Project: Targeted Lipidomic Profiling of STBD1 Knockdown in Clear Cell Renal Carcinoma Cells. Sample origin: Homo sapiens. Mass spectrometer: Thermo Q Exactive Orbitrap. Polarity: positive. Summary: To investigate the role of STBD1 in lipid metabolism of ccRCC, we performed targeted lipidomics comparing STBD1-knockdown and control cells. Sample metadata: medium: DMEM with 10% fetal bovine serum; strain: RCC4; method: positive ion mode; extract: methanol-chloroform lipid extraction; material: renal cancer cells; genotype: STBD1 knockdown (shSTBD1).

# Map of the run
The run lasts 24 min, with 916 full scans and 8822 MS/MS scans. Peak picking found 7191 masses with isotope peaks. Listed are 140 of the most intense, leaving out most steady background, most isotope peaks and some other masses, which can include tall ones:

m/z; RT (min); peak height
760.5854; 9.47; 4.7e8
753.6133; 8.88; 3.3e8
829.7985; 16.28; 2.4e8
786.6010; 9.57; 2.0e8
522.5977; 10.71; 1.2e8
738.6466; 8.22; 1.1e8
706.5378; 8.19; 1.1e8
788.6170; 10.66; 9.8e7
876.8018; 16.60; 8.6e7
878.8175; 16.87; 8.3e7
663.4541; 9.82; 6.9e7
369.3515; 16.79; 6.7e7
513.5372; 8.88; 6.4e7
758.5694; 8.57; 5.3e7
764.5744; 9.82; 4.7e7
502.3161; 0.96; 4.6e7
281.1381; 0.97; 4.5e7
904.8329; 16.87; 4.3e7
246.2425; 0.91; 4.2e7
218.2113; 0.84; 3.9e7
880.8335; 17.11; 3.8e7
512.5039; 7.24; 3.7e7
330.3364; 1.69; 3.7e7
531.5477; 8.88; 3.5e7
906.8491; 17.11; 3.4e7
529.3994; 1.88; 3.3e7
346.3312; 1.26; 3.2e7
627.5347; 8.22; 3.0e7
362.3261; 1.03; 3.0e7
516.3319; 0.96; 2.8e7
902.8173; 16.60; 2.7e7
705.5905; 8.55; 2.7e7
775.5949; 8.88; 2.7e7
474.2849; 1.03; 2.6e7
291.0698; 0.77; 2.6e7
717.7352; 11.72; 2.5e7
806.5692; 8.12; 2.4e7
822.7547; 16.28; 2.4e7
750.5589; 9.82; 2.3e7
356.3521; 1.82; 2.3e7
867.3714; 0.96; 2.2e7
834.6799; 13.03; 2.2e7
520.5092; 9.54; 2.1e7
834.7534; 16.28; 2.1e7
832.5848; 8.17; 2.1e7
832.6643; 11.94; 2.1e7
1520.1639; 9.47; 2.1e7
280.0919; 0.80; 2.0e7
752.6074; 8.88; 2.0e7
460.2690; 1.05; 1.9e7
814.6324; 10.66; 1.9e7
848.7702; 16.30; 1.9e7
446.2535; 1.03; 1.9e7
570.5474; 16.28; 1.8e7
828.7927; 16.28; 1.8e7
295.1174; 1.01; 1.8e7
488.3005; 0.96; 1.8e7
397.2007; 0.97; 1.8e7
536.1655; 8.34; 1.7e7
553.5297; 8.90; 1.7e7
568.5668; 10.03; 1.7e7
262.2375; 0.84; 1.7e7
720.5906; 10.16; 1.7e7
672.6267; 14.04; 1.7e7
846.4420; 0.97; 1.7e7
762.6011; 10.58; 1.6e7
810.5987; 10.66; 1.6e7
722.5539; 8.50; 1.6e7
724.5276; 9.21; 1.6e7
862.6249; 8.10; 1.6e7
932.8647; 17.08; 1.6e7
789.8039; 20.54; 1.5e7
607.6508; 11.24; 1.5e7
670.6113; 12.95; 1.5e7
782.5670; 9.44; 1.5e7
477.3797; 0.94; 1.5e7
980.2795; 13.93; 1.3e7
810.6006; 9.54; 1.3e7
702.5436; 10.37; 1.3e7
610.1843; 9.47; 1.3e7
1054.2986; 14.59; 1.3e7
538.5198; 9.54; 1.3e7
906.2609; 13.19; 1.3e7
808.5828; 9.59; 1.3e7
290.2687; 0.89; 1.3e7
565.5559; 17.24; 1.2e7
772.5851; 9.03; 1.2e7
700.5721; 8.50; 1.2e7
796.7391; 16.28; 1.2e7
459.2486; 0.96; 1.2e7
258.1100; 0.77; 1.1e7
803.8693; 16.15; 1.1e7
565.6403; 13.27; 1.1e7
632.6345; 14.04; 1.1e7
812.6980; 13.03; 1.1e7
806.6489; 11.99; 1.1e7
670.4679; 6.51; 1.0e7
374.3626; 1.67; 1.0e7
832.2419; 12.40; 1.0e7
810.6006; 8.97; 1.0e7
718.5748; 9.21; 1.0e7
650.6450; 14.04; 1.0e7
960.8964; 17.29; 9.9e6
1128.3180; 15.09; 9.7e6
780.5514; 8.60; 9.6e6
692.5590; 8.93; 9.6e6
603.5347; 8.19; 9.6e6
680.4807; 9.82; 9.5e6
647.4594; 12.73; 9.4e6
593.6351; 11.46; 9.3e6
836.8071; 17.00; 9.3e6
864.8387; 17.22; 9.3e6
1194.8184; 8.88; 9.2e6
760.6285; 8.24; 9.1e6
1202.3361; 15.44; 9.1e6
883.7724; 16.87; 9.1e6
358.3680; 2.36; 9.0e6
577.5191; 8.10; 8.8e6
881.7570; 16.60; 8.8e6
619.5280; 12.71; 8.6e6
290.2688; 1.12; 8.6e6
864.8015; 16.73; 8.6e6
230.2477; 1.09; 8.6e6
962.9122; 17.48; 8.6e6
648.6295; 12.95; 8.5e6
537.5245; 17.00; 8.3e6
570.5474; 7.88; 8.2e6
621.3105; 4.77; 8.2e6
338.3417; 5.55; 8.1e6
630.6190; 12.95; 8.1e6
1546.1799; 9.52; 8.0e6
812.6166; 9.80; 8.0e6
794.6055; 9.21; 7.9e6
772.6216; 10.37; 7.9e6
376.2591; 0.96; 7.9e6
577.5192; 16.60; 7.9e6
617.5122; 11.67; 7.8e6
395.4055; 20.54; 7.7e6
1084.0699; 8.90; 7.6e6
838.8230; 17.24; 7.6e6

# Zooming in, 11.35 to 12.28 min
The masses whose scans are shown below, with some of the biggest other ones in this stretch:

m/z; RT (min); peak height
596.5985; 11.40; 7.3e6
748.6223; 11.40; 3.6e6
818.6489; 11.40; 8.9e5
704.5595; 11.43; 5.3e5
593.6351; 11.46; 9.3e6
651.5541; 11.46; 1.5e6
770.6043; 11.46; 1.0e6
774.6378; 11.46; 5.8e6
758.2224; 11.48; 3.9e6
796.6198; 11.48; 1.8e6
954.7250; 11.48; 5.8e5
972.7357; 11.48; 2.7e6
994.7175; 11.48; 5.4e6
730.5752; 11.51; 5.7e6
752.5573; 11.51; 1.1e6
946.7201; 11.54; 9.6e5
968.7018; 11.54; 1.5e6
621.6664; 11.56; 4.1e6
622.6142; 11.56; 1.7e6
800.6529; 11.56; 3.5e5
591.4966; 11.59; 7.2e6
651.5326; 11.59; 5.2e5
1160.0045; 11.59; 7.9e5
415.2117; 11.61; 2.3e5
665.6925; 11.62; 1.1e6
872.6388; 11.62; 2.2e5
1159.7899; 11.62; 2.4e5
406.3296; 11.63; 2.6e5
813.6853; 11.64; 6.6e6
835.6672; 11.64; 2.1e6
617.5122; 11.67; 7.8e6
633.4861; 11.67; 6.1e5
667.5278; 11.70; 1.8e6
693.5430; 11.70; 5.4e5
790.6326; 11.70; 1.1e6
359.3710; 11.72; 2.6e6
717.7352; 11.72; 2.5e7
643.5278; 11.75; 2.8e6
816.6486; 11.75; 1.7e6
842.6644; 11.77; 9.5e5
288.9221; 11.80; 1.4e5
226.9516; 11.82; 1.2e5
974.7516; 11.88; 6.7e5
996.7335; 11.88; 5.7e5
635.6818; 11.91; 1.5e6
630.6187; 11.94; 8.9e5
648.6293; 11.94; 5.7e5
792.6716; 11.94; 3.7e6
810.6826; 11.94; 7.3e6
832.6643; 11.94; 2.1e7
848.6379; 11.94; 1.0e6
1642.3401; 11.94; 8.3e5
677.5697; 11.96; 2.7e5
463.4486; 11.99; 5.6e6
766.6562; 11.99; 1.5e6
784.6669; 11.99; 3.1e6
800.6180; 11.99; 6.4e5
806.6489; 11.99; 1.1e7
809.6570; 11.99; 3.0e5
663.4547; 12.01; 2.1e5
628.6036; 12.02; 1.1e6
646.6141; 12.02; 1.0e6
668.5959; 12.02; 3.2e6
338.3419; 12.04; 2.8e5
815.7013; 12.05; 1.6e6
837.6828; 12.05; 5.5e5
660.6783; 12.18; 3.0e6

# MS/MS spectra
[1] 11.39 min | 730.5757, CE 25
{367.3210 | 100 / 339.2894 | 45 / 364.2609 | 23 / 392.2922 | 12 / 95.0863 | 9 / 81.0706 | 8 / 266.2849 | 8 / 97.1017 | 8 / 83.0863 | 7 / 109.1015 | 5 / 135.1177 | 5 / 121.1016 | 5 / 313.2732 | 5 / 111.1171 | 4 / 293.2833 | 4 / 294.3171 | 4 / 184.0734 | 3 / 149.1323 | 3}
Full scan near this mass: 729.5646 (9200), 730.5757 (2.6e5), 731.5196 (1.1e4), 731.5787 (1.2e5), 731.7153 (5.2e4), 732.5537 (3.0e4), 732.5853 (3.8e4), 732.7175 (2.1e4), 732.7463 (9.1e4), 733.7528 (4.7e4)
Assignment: Composition C41H81NO7P+; not identified further.

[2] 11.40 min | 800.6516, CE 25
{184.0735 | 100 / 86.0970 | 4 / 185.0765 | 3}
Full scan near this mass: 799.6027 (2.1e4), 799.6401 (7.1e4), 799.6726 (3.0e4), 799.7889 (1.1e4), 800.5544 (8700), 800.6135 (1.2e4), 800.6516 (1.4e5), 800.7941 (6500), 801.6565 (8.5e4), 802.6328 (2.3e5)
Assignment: [M+H]+ of PC O-38:2, C46H90NO7P (rule-based lipid annotation).
Peak assignments:
184.0735: C5H15NO4P+

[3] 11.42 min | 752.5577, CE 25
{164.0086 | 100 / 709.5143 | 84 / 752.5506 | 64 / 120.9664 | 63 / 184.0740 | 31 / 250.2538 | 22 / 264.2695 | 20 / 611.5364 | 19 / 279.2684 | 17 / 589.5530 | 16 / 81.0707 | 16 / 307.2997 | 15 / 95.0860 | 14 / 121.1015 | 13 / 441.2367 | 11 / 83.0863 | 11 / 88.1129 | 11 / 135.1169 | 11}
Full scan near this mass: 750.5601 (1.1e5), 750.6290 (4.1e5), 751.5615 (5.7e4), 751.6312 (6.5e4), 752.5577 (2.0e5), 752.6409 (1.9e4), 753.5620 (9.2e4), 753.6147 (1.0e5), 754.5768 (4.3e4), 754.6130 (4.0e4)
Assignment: By mass alone: 121.1015 C9H13+, 95.0860 C7H11+, 88.1129 C5H14N+, 83.0863 C6H11+, 81.0707 C6H9+. Formula: undetermined. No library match.

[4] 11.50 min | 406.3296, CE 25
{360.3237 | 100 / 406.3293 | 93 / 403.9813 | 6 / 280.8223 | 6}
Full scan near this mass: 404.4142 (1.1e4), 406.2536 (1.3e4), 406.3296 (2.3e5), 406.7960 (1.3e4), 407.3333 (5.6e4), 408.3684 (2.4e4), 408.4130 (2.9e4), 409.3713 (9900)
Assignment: Ion formula probably C23H45NNaO3+. A better scan would help confirm this.

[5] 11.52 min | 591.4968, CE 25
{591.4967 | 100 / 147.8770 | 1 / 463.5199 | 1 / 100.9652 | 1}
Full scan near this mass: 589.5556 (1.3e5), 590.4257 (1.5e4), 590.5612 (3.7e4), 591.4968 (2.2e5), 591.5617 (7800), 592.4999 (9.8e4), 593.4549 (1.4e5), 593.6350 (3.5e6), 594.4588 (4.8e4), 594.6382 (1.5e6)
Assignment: Composition C35H68NaO5+; not identified further. A better scan would help confirm this.

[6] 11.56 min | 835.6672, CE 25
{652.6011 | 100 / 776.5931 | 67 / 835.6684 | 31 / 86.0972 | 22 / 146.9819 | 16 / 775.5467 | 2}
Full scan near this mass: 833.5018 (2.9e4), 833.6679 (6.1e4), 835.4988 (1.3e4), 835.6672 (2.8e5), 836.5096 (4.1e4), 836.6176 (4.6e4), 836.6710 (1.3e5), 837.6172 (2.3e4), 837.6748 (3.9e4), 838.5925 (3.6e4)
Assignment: Composition C47H93N2NaO6P+; not identified further.

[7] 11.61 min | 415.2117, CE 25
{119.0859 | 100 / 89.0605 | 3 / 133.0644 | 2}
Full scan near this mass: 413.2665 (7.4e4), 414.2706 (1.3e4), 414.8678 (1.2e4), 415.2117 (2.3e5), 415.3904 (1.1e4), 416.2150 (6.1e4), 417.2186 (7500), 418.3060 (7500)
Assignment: Ion formula probably C24H31O6+.
Peak assignments:
119.0859: C9H11+
Structure candidates for C24H30O6 [M+H]+, most likely first:
Dimethyldibenzylidene sorbitol, Cc1ccc(C2OC3COC(c4ccc(C)c(C)c4)OC3C(C(O)CO)O2)cc1C 0.13
CCc1ccc(C2OC3COC(c4ccc(CC)cc4)OC3C(C(O)CO)O2)cc1 0.07
none of these 0.80

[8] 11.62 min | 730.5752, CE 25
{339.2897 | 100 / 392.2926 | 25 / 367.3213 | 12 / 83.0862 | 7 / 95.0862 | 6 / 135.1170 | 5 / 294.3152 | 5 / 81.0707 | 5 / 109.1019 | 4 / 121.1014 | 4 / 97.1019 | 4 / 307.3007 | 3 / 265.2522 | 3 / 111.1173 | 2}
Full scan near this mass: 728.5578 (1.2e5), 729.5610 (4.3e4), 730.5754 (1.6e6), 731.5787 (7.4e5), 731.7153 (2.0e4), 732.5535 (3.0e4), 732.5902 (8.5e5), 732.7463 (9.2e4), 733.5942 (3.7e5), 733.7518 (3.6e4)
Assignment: Composition C41H81NO7P+; not identified further.

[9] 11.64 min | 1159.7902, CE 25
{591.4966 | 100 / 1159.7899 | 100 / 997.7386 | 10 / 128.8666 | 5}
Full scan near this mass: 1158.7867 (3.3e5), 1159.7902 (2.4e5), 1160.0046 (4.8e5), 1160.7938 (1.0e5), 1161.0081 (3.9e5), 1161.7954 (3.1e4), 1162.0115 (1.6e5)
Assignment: Ion formula probably C60H113NNaO18+. What was isolated is the M+1 isotope of that ion. The spectrum may be mixed.

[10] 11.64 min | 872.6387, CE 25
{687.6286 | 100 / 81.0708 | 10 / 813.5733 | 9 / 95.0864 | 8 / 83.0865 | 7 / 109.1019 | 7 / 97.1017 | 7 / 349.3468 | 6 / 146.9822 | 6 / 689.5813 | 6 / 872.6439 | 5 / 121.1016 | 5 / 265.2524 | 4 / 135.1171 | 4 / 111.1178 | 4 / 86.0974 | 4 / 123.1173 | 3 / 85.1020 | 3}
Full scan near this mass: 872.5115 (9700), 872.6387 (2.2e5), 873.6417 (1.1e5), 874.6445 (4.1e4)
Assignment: Composition C48H91NO10P+; not identified further.

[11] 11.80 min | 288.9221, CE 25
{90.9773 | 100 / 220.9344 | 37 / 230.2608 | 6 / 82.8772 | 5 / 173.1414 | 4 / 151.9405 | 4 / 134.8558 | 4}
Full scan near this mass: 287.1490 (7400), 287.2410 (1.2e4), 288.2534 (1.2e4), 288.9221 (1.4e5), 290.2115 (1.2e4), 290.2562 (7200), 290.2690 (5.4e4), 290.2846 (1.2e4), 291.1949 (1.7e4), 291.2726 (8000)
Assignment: Likely inorganic or metal-containing ion.

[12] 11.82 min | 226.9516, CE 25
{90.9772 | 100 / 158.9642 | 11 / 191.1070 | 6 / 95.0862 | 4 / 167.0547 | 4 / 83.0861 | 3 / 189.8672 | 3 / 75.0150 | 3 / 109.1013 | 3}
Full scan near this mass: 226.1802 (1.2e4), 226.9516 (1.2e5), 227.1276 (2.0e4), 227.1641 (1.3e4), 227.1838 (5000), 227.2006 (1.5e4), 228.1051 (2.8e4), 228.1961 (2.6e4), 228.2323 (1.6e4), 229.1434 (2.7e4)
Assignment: Likely salt cluster ion.

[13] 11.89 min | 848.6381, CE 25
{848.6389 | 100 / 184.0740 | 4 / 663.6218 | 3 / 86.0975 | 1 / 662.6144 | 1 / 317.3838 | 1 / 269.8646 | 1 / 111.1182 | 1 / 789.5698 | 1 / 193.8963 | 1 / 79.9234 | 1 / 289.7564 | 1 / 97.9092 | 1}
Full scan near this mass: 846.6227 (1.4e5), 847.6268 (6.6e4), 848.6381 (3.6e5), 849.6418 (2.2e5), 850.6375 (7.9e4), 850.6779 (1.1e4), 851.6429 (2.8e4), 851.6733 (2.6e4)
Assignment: Losses from the precursor: C3H9N to 789.5698. By mass alone: 86.0975 C5H12N+. Formula: undetermined. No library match.

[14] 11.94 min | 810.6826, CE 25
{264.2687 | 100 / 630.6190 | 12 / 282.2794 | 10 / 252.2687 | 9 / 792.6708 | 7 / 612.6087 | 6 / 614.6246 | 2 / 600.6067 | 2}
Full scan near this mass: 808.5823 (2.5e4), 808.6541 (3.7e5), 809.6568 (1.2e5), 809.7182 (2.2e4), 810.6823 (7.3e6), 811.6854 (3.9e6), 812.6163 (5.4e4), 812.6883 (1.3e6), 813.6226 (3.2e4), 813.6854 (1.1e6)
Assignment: Fragments are those of a hexosylceramide. Mass fits HexCer 18:1;O2/24:1, C48H91NO8, as [M+H]+.

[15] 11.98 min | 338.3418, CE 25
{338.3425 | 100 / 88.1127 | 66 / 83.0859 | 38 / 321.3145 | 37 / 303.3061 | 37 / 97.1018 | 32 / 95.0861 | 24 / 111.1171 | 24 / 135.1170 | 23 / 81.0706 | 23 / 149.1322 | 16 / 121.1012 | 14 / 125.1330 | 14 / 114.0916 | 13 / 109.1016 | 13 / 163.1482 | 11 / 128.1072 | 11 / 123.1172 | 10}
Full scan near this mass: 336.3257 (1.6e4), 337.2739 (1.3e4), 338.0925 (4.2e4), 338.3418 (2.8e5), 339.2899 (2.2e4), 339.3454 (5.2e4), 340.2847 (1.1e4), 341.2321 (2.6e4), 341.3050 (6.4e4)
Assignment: Ion C22H44NO+, likely [M+H]+ of C22H43NO; structure open.
Peak assignments:
81.0706: C6H9+
83.0859: C6H11+
88.1127: C5H14N+
95.0861: C7H11+
97.1018: C7H13+
109.1016: C8H13+
111.1171: C8H15+
114.0916: C6H12NO+
121.1012: C9H13+
123.1172: C9H15+
125.1330: C9H17+
128.1072: C7H14NO+
135.1170: C10H15+
163.1482: C12H19+
303.3061: C22H39+ loss of H2O + NH3
338.3425: C22H44NO+ (precursor)

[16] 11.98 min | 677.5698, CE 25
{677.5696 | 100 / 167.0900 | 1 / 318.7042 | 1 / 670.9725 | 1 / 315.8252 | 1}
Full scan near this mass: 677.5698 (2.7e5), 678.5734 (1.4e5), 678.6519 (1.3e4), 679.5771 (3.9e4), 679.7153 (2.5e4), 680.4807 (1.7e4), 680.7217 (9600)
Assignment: Likely inorganic or metal-containing ion.

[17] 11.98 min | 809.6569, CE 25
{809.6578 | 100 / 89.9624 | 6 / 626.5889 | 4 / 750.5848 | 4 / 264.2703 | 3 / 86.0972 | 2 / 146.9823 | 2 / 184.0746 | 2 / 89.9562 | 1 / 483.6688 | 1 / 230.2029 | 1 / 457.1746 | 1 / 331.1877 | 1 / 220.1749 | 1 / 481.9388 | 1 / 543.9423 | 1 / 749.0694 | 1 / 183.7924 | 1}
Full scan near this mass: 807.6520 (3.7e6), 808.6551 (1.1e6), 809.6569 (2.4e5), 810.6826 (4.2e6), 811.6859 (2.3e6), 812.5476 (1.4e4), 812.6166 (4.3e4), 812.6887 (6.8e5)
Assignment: Losses from the precursor: C3H9N to 750.5848. By mass alone: 86.0972 C5H12N+. Formula: undetermined. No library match.

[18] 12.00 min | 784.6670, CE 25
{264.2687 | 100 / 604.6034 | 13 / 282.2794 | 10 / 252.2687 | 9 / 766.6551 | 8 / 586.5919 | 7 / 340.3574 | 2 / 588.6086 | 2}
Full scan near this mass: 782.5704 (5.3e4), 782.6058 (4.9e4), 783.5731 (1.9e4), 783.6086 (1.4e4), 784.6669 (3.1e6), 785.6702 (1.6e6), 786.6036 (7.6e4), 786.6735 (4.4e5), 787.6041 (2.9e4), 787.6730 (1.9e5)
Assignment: Fragments are those of a hexosylceramide. Mass fits HexCer 18:1;O2/22:0, C46H89NO8, as [M+H]+.

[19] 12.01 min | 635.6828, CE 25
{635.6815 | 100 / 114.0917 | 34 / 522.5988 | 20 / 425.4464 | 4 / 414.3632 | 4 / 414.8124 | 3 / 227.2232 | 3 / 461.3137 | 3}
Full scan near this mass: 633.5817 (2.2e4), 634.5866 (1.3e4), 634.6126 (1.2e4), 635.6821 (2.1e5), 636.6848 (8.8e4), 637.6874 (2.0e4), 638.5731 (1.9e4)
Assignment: By mass alone: 114.0917 C6H12NO+. Candidate ion formulas, none certain: C42H87N2O+, score 0.47. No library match.

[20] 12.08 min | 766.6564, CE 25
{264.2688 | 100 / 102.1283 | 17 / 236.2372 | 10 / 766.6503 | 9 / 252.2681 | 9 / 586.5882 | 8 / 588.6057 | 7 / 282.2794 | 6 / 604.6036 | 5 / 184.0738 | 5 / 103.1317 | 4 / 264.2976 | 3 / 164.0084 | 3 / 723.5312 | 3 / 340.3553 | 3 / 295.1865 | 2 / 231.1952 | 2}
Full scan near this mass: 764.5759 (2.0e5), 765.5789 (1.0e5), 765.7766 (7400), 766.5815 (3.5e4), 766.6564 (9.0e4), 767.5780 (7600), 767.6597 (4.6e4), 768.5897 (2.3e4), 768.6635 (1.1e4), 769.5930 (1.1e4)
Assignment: Elutes with scan 18, and together they fit one molecule, C46H89NO8, as [M+H]+ there and [M+H-H2O]+ here. So this ion is probably C46H88NO7+.

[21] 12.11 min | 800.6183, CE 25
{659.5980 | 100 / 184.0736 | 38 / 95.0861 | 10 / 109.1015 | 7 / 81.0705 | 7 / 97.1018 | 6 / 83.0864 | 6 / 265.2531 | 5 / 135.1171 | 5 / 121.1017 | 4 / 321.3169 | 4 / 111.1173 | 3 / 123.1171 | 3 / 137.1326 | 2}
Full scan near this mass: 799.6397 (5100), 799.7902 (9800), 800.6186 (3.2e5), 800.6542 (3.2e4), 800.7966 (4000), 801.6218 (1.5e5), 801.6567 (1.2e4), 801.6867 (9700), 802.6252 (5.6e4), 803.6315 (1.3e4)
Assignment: Composition C45H87NO8P+; not identified further.

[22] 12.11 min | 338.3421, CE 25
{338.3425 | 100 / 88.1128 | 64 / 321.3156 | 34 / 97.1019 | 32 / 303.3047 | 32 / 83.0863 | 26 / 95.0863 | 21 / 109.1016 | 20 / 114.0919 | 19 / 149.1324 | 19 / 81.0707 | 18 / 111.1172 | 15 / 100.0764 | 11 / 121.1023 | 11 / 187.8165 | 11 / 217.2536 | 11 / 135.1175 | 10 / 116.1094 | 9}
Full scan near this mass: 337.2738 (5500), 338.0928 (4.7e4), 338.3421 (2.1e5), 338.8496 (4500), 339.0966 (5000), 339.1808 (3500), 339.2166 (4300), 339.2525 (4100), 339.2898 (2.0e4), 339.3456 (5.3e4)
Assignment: Tentatively the lipid FA 22:1 amide (C22H43NO, [M+H]+). A better scan would help confirm this.
Peak assignments:
81.0707: C6H9+
83.0863: C6H11+
88.1128: C5H14N+
95.0863: C7H11+
97.1019: C7H13+
100.0764: C5H10NO+
109.1016: C8H13+
111.1172: C8H15+
114.0919: C6H12NO+
121.1023: C9H13+
135.1175: C10H15+
149.1324: C11H17+
338.3425: C22H44NO+ (precursor)

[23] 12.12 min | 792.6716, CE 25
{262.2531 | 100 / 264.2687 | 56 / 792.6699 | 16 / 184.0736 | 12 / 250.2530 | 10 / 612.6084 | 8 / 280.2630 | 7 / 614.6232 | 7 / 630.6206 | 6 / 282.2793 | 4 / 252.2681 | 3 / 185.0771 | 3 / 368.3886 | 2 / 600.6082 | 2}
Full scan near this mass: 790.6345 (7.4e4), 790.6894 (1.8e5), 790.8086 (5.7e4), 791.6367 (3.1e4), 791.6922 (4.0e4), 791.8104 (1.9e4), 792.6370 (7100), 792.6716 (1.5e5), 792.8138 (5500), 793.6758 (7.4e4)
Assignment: Comes out with scan 14, and together they fit one molecule, C48H91NO8, as [M+H]+ there and [M+H-H2O]+ here. That would make the ion C48H90NO7+.

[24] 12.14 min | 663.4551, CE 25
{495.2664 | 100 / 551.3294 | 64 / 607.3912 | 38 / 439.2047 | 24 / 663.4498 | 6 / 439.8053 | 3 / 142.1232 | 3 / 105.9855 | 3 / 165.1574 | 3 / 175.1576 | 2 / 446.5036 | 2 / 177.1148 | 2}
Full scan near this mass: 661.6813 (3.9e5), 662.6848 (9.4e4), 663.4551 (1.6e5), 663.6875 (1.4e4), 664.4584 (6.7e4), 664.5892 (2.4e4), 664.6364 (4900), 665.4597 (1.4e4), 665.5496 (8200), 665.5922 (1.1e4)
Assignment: Likely Tris(2,4-di-tert-butylphenyl)phosphate, CC(C)(C)c1ccc(OP(=O)(Oc2ccc(C(C)(C)C)cc2C(C)(C)C)Oc2ccc(C(C)(C)C)cc2C(C)(C)C)c(C(C)(C)C)c1 (C42H63O4P, [M+H]+).

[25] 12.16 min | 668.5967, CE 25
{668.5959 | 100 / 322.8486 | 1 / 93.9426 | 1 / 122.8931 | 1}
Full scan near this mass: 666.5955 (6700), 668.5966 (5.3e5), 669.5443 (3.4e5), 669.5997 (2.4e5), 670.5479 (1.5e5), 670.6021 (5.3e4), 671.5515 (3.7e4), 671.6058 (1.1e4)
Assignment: Composition C42H79NNaO3+; not identified further. This ion alone may not settle the call.

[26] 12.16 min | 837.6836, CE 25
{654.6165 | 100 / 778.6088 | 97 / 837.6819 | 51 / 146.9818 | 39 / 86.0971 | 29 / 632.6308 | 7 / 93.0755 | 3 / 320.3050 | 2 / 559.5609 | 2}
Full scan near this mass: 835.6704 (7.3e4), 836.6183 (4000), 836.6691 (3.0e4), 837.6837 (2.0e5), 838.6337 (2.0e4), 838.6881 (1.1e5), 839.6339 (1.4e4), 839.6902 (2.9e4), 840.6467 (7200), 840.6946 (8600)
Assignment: Composition C47H95N2NaO6P+; not identified further.

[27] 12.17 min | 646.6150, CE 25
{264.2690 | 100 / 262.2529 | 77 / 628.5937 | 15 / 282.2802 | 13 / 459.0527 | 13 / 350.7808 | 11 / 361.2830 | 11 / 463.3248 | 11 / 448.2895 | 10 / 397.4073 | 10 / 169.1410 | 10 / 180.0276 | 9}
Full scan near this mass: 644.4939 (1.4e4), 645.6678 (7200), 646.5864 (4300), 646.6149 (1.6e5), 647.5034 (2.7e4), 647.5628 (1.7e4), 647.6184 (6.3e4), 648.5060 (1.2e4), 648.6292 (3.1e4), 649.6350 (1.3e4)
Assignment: Level 3: Cer 42:3;O2 | C42H79NO3 | [M+H]+.
Peak assignments:
264.2690: C18H34N+
282.2802: C18H36NO+
397.4073: C26H53O2+

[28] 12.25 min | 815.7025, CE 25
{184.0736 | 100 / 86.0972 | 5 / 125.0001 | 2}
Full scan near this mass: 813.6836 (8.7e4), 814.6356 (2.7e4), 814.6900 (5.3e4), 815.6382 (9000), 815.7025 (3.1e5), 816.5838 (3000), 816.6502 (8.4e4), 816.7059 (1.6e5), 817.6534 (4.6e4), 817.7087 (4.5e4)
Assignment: [M+H]+ of SM 42:1;O2, C47H95N2O6P.
Peak assignments:
86.0972: C5H12N+
184.0736: C5H15NO4P+

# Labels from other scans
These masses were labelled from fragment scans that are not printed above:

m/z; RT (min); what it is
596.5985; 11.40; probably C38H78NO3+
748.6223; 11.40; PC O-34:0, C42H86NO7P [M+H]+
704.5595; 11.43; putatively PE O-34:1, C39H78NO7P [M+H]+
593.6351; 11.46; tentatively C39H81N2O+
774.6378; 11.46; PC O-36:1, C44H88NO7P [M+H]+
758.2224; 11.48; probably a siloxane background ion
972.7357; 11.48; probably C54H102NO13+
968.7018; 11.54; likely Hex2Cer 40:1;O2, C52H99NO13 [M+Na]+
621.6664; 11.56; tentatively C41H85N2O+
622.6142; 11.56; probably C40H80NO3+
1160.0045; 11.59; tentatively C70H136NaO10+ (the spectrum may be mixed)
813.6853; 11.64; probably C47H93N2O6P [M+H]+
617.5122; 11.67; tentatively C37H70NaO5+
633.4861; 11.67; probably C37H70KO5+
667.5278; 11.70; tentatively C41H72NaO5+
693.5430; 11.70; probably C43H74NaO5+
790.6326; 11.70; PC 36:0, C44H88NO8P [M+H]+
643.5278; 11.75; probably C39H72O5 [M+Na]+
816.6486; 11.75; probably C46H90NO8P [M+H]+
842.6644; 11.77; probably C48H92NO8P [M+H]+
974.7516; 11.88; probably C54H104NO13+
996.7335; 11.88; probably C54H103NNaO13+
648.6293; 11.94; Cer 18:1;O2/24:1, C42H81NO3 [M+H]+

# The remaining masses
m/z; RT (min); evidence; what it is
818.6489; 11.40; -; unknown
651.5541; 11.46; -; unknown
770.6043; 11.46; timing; probably [M+Na]+ of the molecule that gives 748.6223 (PC O-34:0)
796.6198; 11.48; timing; probably [M+Na]+ of the molecule that gives 774.6378 (PC O-36:1)
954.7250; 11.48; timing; probably [M+H-H2O]+ of the molecule that gives 972.7357 (C54H101NO13)
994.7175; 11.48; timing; probably [M+Na]+ of the molecule that gives 972.7357 (C54H101NO13)
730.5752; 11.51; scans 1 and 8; probably C41H81NO7P+
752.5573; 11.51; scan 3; unknown
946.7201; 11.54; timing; probably [M+H]+ of the molecule that gives 968.7018 (likely Hex2Cer 40:1;O2)
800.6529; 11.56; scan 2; PC O-38:2, C46H90NO7P [M+H]+
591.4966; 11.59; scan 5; probably C35H68NaO5+
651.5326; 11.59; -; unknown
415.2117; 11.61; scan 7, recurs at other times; tentatively C24H31O6+ (perhaps background, or a peak's tail)
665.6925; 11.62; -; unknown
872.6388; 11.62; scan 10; probably C48H91NO10P+
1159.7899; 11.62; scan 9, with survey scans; probably an isotope peak of 1158.7866
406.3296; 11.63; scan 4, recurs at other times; tentatively C23H45NNaO3+ (perhaps background, or a peak's tail)
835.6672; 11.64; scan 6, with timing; probably [M+Na]+ of the molecule that gives 813.6853 (C47H93N2O6P)
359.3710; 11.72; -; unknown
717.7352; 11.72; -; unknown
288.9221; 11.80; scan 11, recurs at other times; probably an inorganic or metal-containing ion (perhaps background, or a peak's tail)
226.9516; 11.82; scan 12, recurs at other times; probably a salt cluster ion (perhaps background, or a peak's tail)
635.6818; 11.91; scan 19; unknown
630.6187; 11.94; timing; probably [M+H-H2O]+ of the molecule that gives 648.6293 (Cer 18:1;O2/24:1)
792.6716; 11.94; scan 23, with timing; probably [M+H-H2O]+ of the molecule that gives 810.6826 (HexCer 18:1;O2/24:1)
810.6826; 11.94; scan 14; HexCer 18:1;O2/24:1, C48H91NO8 [M+H]+
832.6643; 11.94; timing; probably [M+Na]+ of the molecule that gives 810.6826 (HexCer 18:1;O2/24:1)
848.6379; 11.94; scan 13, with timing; probably [M+K]+ of the molecule that gives 810.6826 (HexCer 18:1;O2/24:1)
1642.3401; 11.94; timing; probably [2M+Na]+ of the molecule that gives 810.6826 (HexCer 18:1;O2/24:1)
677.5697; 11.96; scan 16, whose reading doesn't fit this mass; unknown
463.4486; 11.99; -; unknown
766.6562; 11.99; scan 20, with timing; probably [M+H-H2O]+ of the molecule that gives 784.6669 (HexCer 18:1;O2/22:0)
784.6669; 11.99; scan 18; HexCer 18:1;O2/22:0, C46H89NO8 [M+H]+
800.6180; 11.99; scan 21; probably C45H87NO8P+
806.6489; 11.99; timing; probably [M+Na]+ of the molecule that gives 784.6669 (HexCer 18:1;O2/22:0)
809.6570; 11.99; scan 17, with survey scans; probably an isotope peak of 806.6489
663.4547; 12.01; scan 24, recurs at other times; likely Tris(2,4-di-tert-butylphenyl)phosphate, C42H63O4P [M+H]+, usually a lab contaminant (perhaps background, or a peak's tail)
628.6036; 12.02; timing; probably [M+H-H2O]+ of the molecule that gives 646.6141 (Cer 42:3;O2)
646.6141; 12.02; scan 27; Cer 42:3;O2, C42H79NO3 [M+H]+
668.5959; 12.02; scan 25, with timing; probably [M+Na]+ of the molecule that gives 646.6141 (Cer 42:3;O2)
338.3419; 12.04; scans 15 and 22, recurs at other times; tentatively FA 22:1 amide, C22H43NO [M+H]+, usually a lab contaminant (perhaps background, or a peak's tail)
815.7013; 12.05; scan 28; SM 42:1;O2, C47H95N2O6P [M+H]+
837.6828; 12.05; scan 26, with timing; probably [M+Na]+ of the molecule that gives 815.7013 (SM 42:1;O2)
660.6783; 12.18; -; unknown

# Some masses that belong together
- At 11.40 min, 2 masses probably come from one molecule, PC O-34:0 (C42H86NO7P): 748.6223 [M+H]+ and 770.6043 [M+Na]+.
- At 11.46 min, 2 masses probably come from one molecule, PC O-36:1 (C44H88NO7P): 774.6378 [M+H]+ and 796.6198 [M+Na]+.
- At 11.48 min, 3 masses probably come from one molecule, C54H101NO13: 972.7357 [M+H]+, 994.7175 [M+Na]+ and 954.7250 [M+H-H2O]+.
- At 11.54 min, 2 masses probably come from one molecule, likely Hex2Cer 40:1;O2 (C52H99NO13): 968.7018 [M+Na]+ and 946.7201 [M+H]+.
- At 11.64 min, 2 masses probably come from one molecule, C47H93N2O6P: 813.6853 [M+H]+ and 835.6672 [M+Na]+.
- At 11.94 min, 5 masses probably come from one molecule, HexCer 18:1;O2/24:1 (C48H91NO8): 810.6826 [M+H]+, 832.6643 [M+Na]+, 848.6379 [M+K]+, 792.6716 [M+H-H2O]+ and 1642.3401 [2M+Na]+.
- At 11.94 min, 2 masses probably come from one molecule, Cer 18:1;O2/24:1 (C42H81NO3): 648.6293 [M+H]+ and 630.6187 [M+H-H2O]+.
- At 11.99 min, 3 masses probably come from one molecule, HexCer 18:1;O2/22:0 (C46H89NO8): 784.6669 [M+H]+, 806.6489 [M+Na]+ and 766.6562 [M+H-H2O]+.
- At 12.02 min, 3 masses probably come from one molecule, Cer 42:3;O2 (C42H79NO3): 646.6141 [M+H]+, 668.5959 [M+Na]+ and 628.6036 [M+H-H2O]+.
- At 12.05 min, 2 masses probably come from one molecule, SM 42:1;O2 (C47H95N2O6P): 815.7013 [M+H]+ and 837.6828 [M+Na]+.